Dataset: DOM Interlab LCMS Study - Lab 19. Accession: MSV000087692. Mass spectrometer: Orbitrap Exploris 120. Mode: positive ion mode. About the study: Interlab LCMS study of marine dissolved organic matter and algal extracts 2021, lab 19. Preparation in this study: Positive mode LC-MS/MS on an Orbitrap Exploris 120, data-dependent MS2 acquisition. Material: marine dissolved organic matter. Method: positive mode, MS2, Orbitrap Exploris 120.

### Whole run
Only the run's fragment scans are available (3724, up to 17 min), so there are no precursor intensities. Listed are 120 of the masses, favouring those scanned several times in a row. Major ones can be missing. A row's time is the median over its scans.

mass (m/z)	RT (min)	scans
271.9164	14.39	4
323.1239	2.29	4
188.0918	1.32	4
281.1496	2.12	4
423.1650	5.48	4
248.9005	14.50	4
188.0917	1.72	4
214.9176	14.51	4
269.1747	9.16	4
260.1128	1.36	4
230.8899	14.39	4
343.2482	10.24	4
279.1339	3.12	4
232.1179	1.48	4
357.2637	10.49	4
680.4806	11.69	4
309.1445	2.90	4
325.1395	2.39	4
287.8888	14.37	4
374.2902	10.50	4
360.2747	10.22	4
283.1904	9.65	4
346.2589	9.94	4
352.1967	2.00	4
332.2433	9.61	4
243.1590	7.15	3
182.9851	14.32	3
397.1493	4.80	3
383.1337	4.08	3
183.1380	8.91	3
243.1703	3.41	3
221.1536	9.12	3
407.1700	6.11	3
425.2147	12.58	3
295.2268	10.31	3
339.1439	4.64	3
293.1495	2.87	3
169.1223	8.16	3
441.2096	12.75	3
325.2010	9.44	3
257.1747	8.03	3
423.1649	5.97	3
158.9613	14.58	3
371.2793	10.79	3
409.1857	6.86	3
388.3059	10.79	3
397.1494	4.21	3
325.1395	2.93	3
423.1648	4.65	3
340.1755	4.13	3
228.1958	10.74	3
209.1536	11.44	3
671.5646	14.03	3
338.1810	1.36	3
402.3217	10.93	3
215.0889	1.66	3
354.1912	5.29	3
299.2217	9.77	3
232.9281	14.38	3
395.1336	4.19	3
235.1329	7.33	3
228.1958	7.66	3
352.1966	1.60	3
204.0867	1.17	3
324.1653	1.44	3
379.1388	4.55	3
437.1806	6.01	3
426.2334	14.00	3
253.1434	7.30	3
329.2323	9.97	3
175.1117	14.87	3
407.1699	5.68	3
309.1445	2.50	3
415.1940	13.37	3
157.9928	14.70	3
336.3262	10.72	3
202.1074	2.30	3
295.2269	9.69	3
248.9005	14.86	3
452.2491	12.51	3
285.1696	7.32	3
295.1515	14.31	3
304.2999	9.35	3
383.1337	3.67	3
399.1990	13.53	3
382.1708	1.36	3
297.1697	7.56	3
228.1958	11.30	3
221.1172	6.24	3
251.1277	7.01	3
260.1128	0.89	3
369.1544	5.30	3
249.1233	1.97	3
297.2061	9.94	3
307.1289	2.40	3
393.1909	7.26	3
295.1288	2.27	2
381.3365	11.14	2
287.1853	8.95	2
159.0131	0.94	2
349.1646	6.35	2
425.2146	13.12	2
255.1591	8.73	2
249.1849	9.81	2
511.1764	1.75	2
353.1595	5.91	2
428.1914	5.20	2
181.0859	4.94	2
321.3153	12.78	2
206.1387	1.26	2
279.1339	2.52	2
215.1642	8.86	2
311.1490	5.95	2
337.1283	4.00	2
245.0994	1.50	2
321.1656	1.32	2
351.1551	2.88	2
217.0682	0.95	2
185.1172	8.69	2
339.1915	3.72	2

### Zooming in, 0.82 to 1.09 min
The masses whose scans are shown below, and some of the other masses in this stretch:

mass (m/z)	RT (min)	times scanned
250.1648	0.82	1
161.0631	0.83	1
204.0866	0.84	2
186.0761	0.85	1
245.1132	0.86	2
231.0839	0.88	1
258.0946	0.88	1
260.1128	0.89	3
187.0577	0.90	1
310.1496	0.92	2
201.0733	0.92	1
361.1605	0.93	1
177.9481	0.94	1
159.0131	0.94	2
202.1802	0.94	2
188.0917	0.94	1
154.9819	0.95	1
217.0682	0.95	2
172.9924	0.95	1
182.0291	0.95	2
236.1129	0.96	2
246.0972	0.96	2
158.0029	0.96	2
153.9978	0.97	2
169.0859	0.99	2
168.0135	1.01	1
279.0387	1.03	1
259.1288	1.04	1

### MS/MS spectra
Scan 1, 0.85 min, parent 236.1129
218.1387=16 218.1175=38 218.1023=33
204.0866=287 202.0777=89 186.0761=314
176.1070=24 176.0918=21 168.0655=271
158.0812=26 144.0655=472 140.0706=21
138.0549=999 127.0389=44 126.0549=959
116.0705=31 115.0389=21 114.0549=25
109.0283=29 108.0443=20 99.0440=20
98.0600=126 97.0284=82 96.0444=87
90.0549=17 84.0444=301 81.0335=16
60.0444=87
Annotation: [M+H]+ of C9H17NO6; probably Methyl 2-acetamido-2-deoxy-glucopyranoside, COC1OC(CO)C(O)C(O)C1NC(C)=O or a near isomer. Likely class: Organooxygen compounds.
Peak assignments: 60.0444: C2H6NO+; 84.0444: C4H6NO+; 96.0444: C5H6NO+; 97.0284: C5H5O2+; 98.0600: C5H8NO+; 126.0549: C6H8NO2+; 127.0389: C6H7O3+; 138.0549: C7H8NO2+; 144.0655: C6H10NO3+ (C3H8O3 lost); 168.0655: C8H10NO3+; 186.0761: C8H12NO4+; 204.0866: C8H14NO5+ (CH4O lost)

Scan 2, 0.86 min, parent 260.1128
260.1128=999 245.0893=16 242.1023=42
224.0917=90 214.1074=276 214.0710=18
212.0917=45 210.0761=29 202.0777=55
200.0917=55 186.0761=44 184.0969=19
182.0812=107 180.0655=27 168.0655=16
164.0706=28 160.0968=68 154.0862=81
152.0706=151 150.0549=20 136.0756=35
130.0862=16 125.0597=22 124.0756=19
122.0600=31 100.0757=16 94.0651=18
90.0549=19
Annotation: The ion is C11H18NO6+. Likely class: Carboxylic acids and derivatives.
Peak assignments: 90.0549: C3H8NO2+; 94.0651: C6H8N+; 100.0757: C5H10NO+; 122.0600: C7H8NO+; 124.0756: C7H10NO+; 125.0597: C7H9O2+; 130.0862: C6H12NO2+; 136.0756: C8H10NO+; 150.0549: C8H8NO2+; 152.0706: C8H10NO2+; 154.0862: C8H12NO2+; 160.0968: C7H14NO3+; 164.0706: C9H10NO2+; 168.0655: C8H10NO3+ (C3H8O3 lost); 180.0655: C9H10NO3+; 182.0812: C9H12NO3+ (C2H6O3 lost); 184.0969: C9H14NO3+ (C2H4O3 lost); 186.0761: C8H12NO4+ (C3H6O2 lost); 200.0917: C9H14NO4+ (C2H4O2 lost); 210.0761: C10H12NO4+; 212.0917: C10H14NO4+ (CH4O2 lost); 214.0710: C9H12NO5+ (C2H6O lost); 214.1074: C10H16NO4+ (CH2O2 lost); 224.0917: C11H14NO4+ (2 H2O lost); 242.1023: C11H16NO5+ (H2O lost); 260.1128: C11H18NO6+ (precursor)

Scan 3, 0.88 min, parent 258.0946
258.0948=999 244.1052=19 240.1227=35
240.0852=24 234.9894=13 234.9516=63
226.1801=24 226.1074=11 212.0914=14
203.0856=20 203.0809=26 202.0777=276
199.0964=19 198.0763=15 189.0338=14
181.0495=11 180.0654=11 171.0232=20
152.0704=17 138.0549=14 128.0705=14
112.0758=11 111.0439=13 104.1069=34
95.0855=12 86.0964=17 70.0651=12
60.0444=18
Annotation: Comes out with scan 1, and the two masses fit one molecule, C9H17NO6, as [M+H]+ there and [M+Na]+ here. So this ion is probably C9H17NNaO6+.

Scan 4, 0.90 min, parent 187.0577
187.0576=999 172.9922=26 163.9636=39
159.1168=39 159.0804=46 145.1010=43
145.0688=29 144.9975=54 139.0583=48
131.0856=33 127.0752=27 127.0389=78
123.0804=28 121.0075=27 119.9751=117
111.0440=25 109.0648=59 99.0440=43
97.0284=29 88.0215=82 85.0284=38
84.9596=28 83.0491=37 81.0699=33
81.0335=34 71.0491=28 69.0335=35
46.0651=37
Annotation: Ion formula probably C6H12NaO5+. The call may need more than this one scan.

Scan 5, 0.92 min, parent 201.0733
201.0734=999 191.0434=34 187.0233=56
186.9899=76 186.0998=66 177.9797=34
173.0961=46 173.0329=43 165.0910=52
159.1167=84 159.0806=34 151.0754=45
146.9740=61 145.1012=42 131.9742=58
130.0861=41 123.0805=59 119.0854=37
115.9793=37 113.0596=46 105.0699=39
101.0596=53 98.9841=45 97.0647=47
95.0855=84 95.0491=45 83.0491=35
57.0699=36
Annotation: Ion formula probably C7H14NaO5+. The call may need more than this one scan.

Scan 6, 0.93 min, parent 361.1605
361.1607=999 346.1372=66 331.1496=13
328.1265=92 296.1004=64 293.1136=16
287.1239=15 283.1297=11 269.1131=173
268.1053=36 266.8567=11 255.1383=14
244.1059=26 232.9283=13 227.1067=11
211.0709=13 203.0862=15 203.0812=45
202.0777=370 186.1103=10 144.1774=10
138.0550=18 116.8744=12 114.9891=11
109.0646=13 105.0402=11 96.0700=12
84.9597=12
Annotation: Ion formula probably C15H25N2O8+.

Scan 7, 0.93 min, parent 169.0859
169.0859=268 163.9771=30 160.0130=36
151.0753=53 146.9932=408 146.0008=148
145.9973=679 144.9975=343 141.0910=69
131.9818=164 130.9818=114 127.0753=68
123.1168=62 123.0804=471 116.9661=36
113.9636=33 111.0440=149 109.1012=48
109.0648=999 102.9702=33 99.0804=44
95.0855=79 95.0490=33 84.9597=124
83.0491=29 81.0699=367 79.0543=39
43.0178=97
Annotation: C9H13O3+; most likely C9H12O3 as [M+H]+. No structure assigned.
Peak assignments: 43.0178: C2H3O+; 81.0699: C6H9+ (C3H4O3 lost); 95.0855: C7H11+ (C2H2O3 lost); 99.0804: C6H11O+ (C3H2O2 lost); 109.0648: C7H9O+ (C2H4O2 lost); 111.0440: C6H7O2+ (C3H6O lost); 127.0753: C7H11O2+ (C2H2O lost); 141.0910: C8H13O2+ (CO lost); 151.0753: C9H11O2+ (H2O lost); 169.0859: C9H13O3+ (precursor)
Ranked candidates for C9H12O3 [M+H]+: Epoxyoxophorone, CC1(C)CC(=O)C2OC2(C)C1=O (6%); 3-acetyl-4-ethenyl-5-methyloxolan-2-one, C=CC1C(C)OC(=O)C1C(C)=O (3%); methyl 2-(2-methyl-5-oxocyclopenten-1-yl)acetate, COC(=O)CC1=C(C)CCC1=O (3%); not listed (88%)

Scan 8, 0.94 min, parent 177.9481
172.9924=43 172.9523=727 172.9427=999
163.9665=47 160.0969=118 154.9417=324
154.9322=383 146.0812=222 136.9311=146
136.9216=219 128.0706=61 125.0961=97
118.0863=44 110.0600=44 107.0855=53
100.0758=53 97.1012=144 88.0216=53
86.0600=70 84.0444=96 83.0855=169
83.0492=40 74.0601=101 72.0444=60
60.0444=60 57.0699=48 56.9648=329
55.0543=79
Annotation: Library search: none. Formula: undetermined.

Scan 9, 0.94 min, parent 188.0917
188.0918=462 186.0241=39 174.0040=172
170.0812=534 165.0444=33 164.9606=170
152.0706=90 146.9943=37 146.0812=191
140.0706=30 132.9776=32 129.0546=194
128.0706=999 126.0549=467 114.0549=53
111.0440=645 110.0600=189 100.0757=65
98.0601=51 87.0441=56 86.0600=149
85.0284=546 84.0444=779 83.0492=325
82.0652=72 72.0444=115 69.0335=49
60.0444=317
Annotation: The ion is C8H14NO4+. Likely class: Organooxygen compounds.
Peak assignments: 60.0444: C2H6NO+; 69.0335: C4H5O+; 72.0444: C3H6NO+; 82.0652: C5H8N+; 83.0492: C5H7O+; 84.0444: C4H6NO+; 85.0284: C4H5O2+; 86.0600: C4H8NO+; 87.0441: C4H7O2+; 98.0601: C5H8NO+ (C3H6O3 lost); 100.0757: C5H10NO+ (C3H4O3 lost); 110.0600: C6H8NO+ (C2H6O3 lost); 111.0440: C6H7O2+ (C2H7NO2 lost); 114.0549: C5H8NO2+ (C3H6O2 lost); 126.0549: C6H8NO2+ (C2H6O2 lost); 128.0706: C6H10NO2+ (C2H4O2 lost); 129.0546: C6H9O3+ (C2H5NO lost); 146.0812: C6H12NO3+ (C2H2O lost); 152.0706: C8H10NO2+ (2 H2O lost); 170.0812: C8H12NO3+ (H2O lost); 188.0918: C8H14NO4+ (precursor)

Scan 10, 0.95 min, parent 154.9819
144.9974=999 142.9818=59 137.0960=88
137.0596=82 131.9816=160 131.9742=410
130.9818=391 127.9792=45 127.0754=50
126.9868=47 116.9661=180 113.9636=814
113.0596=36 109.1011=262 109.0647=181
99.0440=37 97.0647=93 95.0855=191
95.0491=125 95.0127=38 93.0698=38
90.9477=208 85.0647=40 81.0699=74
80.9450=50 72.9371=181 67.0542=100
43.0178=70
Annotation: Reads as chromium adduct ion (CrC7H5N+).

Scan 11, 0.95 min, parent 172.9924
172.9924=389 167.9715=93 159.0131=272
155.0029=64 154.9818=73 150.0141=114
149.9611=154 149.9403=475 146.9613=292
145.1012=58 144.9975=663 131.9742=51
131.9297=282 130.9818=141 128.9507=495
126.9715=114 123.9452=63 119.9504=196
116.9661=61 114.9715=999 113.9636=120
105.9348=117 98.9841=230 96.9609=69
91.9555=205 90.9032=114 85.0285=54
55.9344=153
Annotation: Likely inorganic or metal-containing ion.

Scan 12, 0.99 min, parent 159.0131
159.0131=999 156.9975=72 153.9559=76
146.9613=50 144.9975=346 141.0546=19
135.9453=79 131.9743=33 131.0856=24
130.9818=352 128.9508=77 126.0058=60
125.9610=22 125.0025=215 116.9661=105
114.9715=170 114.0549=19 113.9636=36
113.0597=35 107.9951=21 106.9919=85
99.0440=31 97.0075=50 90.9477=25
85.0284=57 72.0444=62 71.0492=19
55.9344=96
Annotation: Likely inorganic or metal-containing ion. A better scan would help confirm this.

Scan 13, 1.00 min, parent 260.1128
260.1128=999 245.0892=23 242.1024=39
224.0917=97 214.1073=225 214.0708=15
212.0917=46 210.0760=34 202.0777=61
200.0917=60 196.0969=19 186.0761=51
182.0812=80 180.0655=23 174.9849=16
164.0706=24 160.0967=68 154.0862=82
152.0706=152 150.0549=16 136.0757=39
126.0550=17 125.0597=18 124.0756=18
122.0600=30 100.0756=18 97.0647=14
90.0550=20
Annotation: The ion is C11H18NO6+. Likely class: Carboxylic acids and derivatives.
Peak assignments: 90.0550: C3H8NO2+; 97.0647: C6H9O+; 100.0756: C5H10NO+; 122.0600: C7H8NO+; 124.0756: C7H10NO+; 125.0597: C7H9O2+; 126.0550: C6H8NO2+; 136.0757: C8H10NO+; 150.0549: C8H8NO2+; 152.0706: C8H10NO2+; 154.0862: C8H12NO2+; 160.0967: C7H14NO3+; 164.0706: C9H10NO2+; 180.0655: C9H10NO3+; 182.0812: C9H12NO3+ (C2H6O3 lost); 186.0761: C8H12NO4+ (C3H6O2 lost); 196.0969: C10H14NO3+ (CH2O2 + H2O lost); 200.0917: C9H14NO4+ (C2H4O2 lost); 210.0760: C10H12NO4+; 212.0917: C10H14NO4+ (CH4O2 lost); 214.0708: C9H12NO5+ (C2H6O lost); 214.1073: C10H16NO4+ (CH2O2 lost); 224.0917: C11H14NO4+ (2 H2O lost); 242.1024: C11H16NO5+ (H2O lost); 245.0892: C10H15NO6+•; 260.1128: C11H18NO6+ (precursor)

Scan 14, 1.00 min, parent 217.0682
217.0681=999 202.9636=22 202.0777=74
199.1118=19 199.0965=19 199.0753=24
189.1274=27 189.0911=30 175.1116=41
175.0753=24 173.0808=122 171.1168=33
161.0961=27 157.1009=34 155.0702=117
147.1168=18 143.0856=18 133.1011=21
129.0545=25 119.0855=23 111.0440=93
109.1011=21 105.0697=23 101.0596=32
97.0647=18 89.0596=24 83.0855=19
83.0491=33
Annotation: Ion formula probably C7H14NaO6+. A better scan would help confirm this.

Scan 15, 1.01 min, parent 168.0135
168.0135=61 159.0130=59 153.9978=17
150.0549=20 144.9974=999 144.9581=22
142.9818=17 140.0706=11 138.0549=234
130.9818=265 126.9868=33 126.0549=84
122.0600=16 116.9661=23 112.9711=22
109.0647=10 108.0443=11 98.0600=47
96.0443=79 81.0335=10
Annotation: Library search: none. Formula: undetermined.

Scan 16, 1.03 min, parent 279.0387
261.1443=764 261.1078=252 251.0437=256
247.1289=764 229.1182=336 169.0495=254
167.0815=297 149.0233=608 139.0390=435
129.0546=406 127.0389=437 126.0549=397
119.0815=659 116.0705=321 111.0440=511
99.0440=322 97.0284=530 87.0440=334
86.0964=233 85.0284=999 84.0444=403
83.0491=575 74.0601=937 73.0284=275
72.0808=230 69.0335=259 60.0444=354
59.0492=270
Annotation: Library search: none. Formula: undetermined. Neutral losses: CO to 251.0437. Low-mass fragments fit 169.0495 C8H9O4+, 167.0815 C8H11N2O2+, 139.0390 C7H7O3+, 129.0546 C6H9O3+, 127.0389 C6H7O3+, 126.0549 C6H8NO2+, 119.0815 C4H11N2O2+, 116.0705 C5H10NO2+, 111.0440 C6H7O2+, 99.0440 C5H7O2+, 97.0284 C5H5O2+, 87.0440 C4H7O2+, 85.0284 C4H5O2+, 84.0444 C4H6NO+, 83.0491 C5H7O+, 74.0601 C3H8NO+, 73.0284 C3H5O2+, 72.0808 C4H10N+, 69.0335 C4H5O+, 60.0444 C2H6NO+, 59.0492 C3H7O+. Commonly read as 84.0444 (glutamate or glutamine fragment), though other structures fit.

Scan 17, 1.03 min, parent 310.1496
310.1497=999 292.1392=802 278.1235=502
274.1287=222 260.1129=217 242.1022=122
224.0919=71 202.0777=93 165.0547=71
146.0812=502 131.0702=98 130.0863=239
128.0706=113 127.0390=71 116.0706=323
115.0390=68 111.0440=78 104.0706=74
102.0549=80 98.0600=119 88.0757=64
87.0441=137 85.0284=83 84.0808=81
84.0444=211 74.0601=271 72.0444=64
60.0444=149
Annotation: The ion is C12H24NO8+. Likely class: Organooxygen compounds.
Peak assignments: 60.0444: C2H6NO+; 72.0444: C3H6NO+; 74.0601: C3H8NO+; 84.0444: C4H6NO+; 84.0808: C5H10N+; 85.0284: C4H5O2+; 87.0441: C4H7O2+; 88.0757: C4H10NO+; 98.0600: C5H8NO+; 102.0549: C4H8NO2+; 104.0706: C4H10NO2+; 111.0440: C6H7O2+; 115.0390: C5H7O3+; 116.0706: C5H10NO2+; 127.0390: C6H7O3+; 128.0706: C6H10NO2+; 130.0863: C6H12NO2+; 131.0702: C6H11O3+; 146.0812: C6H12NO3+; 165.0547: C9H9O3+; 224.0919: C11H14NO4+; 242.1022: C11H16NO5+; 260.1129: C11H18NO6+; 274.1287: C12H20NO6+ (2 H2O lost); 278.1235: C11H20NO7+ (CH4O lost); 292.1392: C12H22NO7+ (H2O lost); 310.1497: C12H24NO8+ (precursor)

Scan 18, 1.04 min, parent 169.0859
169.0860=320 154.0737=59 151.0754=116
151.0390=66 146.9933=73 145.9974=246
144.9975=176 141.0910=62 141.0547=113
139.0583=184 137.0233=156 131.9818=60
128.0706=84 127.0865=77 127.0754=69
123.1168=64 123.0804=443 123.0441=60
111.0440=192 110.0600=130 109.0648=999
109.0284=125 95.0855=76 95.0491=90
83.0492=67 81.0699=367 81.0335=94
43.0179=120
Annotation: C9H13O3+; most likely C9H12O3 as [M+H]+. No structure assigned.
Peak assignments: 43.0179: C2H3O+; 81.0335: C5H5O+ (C4H8O2 lost); 81.0699: C6H9+ (C3H4O3 lost); 83.0492: C5H7O+ (C4H6O2 lost); 95.0491: C6H7O+ (C3H6O2 lost); 95.0855: C7H11+ (C2H2O3 lost); 109.0284: C6H5O2+ (C3H8O lost); 109.0648: C7H9O+ (C2H4O2 lost); 111.0440: C6H7O2+ (C3H6O lost); 123.0441: C7H7O2+ (C2H6O lost); 127.0754: C7H11O2+ (C2H2O lost); 141.0547: C7H9O3+ (C2H4 lost); 141.0910: C8H13O2+ (CO lost); 151.0754: C9H11O2+ (H2O lost); 169.0860: C9H13O3+ (precursor)

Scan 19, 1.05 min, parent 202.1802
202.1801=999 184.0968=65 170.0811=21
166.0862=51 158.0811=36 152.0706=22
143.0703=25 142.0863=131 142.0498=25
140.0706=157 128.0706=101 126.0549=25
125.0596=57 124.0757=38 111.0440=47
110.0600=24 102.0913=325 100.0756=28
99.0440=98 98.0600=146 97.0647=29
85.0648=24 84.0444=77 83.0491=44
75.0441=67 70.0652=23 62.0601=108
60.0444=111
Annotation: [M+H]+ of C11H23NO2; a weak lead is 4-Hydroxy-1-(2-hydroxyethyl)-2,2,6,6-tetramethylpiperidine, CC1(C)CC(O)CC(C)(C)N1CCO or something close to it.
Peak assignments: 60.0444: C2H6NO+; 62.0601: C2H8NO+; 70.0652: C4H8N+; 75.0441: C3H7O2+; 83.0491: C5H7O+; 84.0444: C4H6NO+; 85.0648: C5H9O+; 97.0647: C6H9O+; 98.0600: C5H8NO+; 99.0440: C5H7O2+; 100.0756: C5H10NO+; 102.0913: C5H12NO+; 202.1801: C11H24NO2+ (precursor)
Ranked candidates for C11H23NO2 [M+H]+: 4-Hydroxy-1-(2-hydroxyethyl)-2,2,6,6-tetramethylpiperidine, CC1(C)CC(O)CC(C)(C)N1CCO (22%); not listed (78%)

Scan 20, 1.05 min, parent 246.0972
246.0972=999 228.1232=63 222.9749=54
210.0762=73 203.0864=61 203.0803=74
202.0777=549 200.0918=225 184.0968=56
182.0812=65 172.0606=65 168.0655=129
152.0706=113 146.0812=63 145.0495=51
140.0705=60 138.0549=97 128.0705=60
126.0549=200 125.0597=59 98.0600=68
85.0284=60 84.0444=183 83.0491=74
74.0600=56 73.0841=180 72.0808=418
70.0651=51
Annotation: C10H16NO6+; most likely C10H15NO6 as [M+H]+. No structure assigned.
Peak assignments: 70.0651: C4H8N+; 72.0808: C4H10N+; 74.0600: C3H8NO+; 83.0491: C5H7O+; 84.0444: C4H6NO+; 85.0284: C4H5O2+; 98.0600: C5H8NO+; 125.0597: C7H9O2+; 126.0549: C6H8NO2+; 128.0705: C6H10NO2+; 138.0549: C7H8NO2+; 140.0705: C7H10NO2+; 145.0495: C6H9O4+; 146.0812: C6H12NO3+; 152.0706: C8H10NO2+ (C2H6O4 lost); 168.0655: C8H10NO3+ (C2H6O3 lost); 172.0606: C7H10NO4+ (C3H6O2 lost); 182.0812: C9H12NO3+ (CH2O2 + H2O lost); 184.0968: C9H14NO3+ (CH2O3 lost); 200.0918: C9H14NO4+ (CH2O2 lost); 210.0762: C10H12NO4+ (2 H2O lost); 246.0972: C10H16NO6+ (precursor)
Ranked candidates for C10H15NO6 [M+H]+: Mycosporine glycine, COC1=C(NCC(=O)O)CC(O)(CO)CC1=O (27%); O=C(O)CCC(C(=O)O)N1CCCC1C(=O)O (3%); not listed (70%)

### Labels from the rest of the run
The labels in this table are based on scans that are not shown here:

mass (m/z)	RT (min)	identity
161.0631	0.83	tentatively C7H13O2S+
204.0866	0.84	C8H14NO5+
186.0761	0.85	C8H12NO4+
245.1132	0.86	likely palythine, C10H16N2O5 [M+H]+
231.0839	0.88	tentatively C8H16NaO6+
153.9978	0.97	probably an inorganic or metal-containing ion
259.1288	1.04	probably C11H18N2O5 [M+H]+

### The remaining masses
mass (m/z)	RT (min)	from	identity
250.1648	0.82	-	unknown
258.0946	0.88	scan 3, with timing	probably [M+Na]+ of the molecule that gives 236.1129 (likely Methyl 2-acetamido-2-deoxy-glucopyranoside or an isomer)
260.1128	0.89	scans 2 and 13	C11H18NO6+
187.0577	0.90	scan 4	tentatively C6H12NaO5+
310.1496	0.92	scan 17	C12H24NO8+
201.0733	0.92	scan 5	tentatively C7H14NaO5+
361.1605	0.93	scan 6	tentatively C15H25N2O8+
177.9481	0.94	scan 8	unknown
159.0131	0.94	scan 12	probably an inorganic or metal-containing ion
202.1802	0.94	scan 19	tentatively 4-Hydroxy-1-(2-hydroxyethyl)-2,2,6,6-tetramethylpiperidine or an isomer, C11H23NO2 [M+H]+, usually a lab contaminant
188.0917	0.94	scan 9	C8H14NO4+
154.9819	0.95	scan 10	probably a chromium adduct ion
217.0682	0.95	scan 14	tentatively C7H14NaO6+
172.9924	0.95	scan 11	probably an inorganic or metal-containing ion
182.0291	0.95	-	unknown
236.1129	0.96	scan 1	likely Methyl 2-acetamido-2-deoxy-glucopyranoside or an isomer, C9H17NO6 [M+H]+
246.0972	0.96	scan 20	probably C10H15NO6 [M+H]+
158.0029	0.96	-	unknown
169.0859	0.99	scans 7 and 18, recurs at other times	probably C9H12O3 [M+H]+ (perhaps background, or a peak's tail)
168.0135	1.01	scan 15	unknown
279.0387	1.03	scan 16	unknown

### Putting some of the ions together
- At 0.96 min, 2 masses probably come from one molecule, likely Methyl 2-acetamido-2-deoxy-glucopyranoside or an isomer (C9H17NO6): 236.1129 [M+H]+ and 258.0946 [M+Na]+.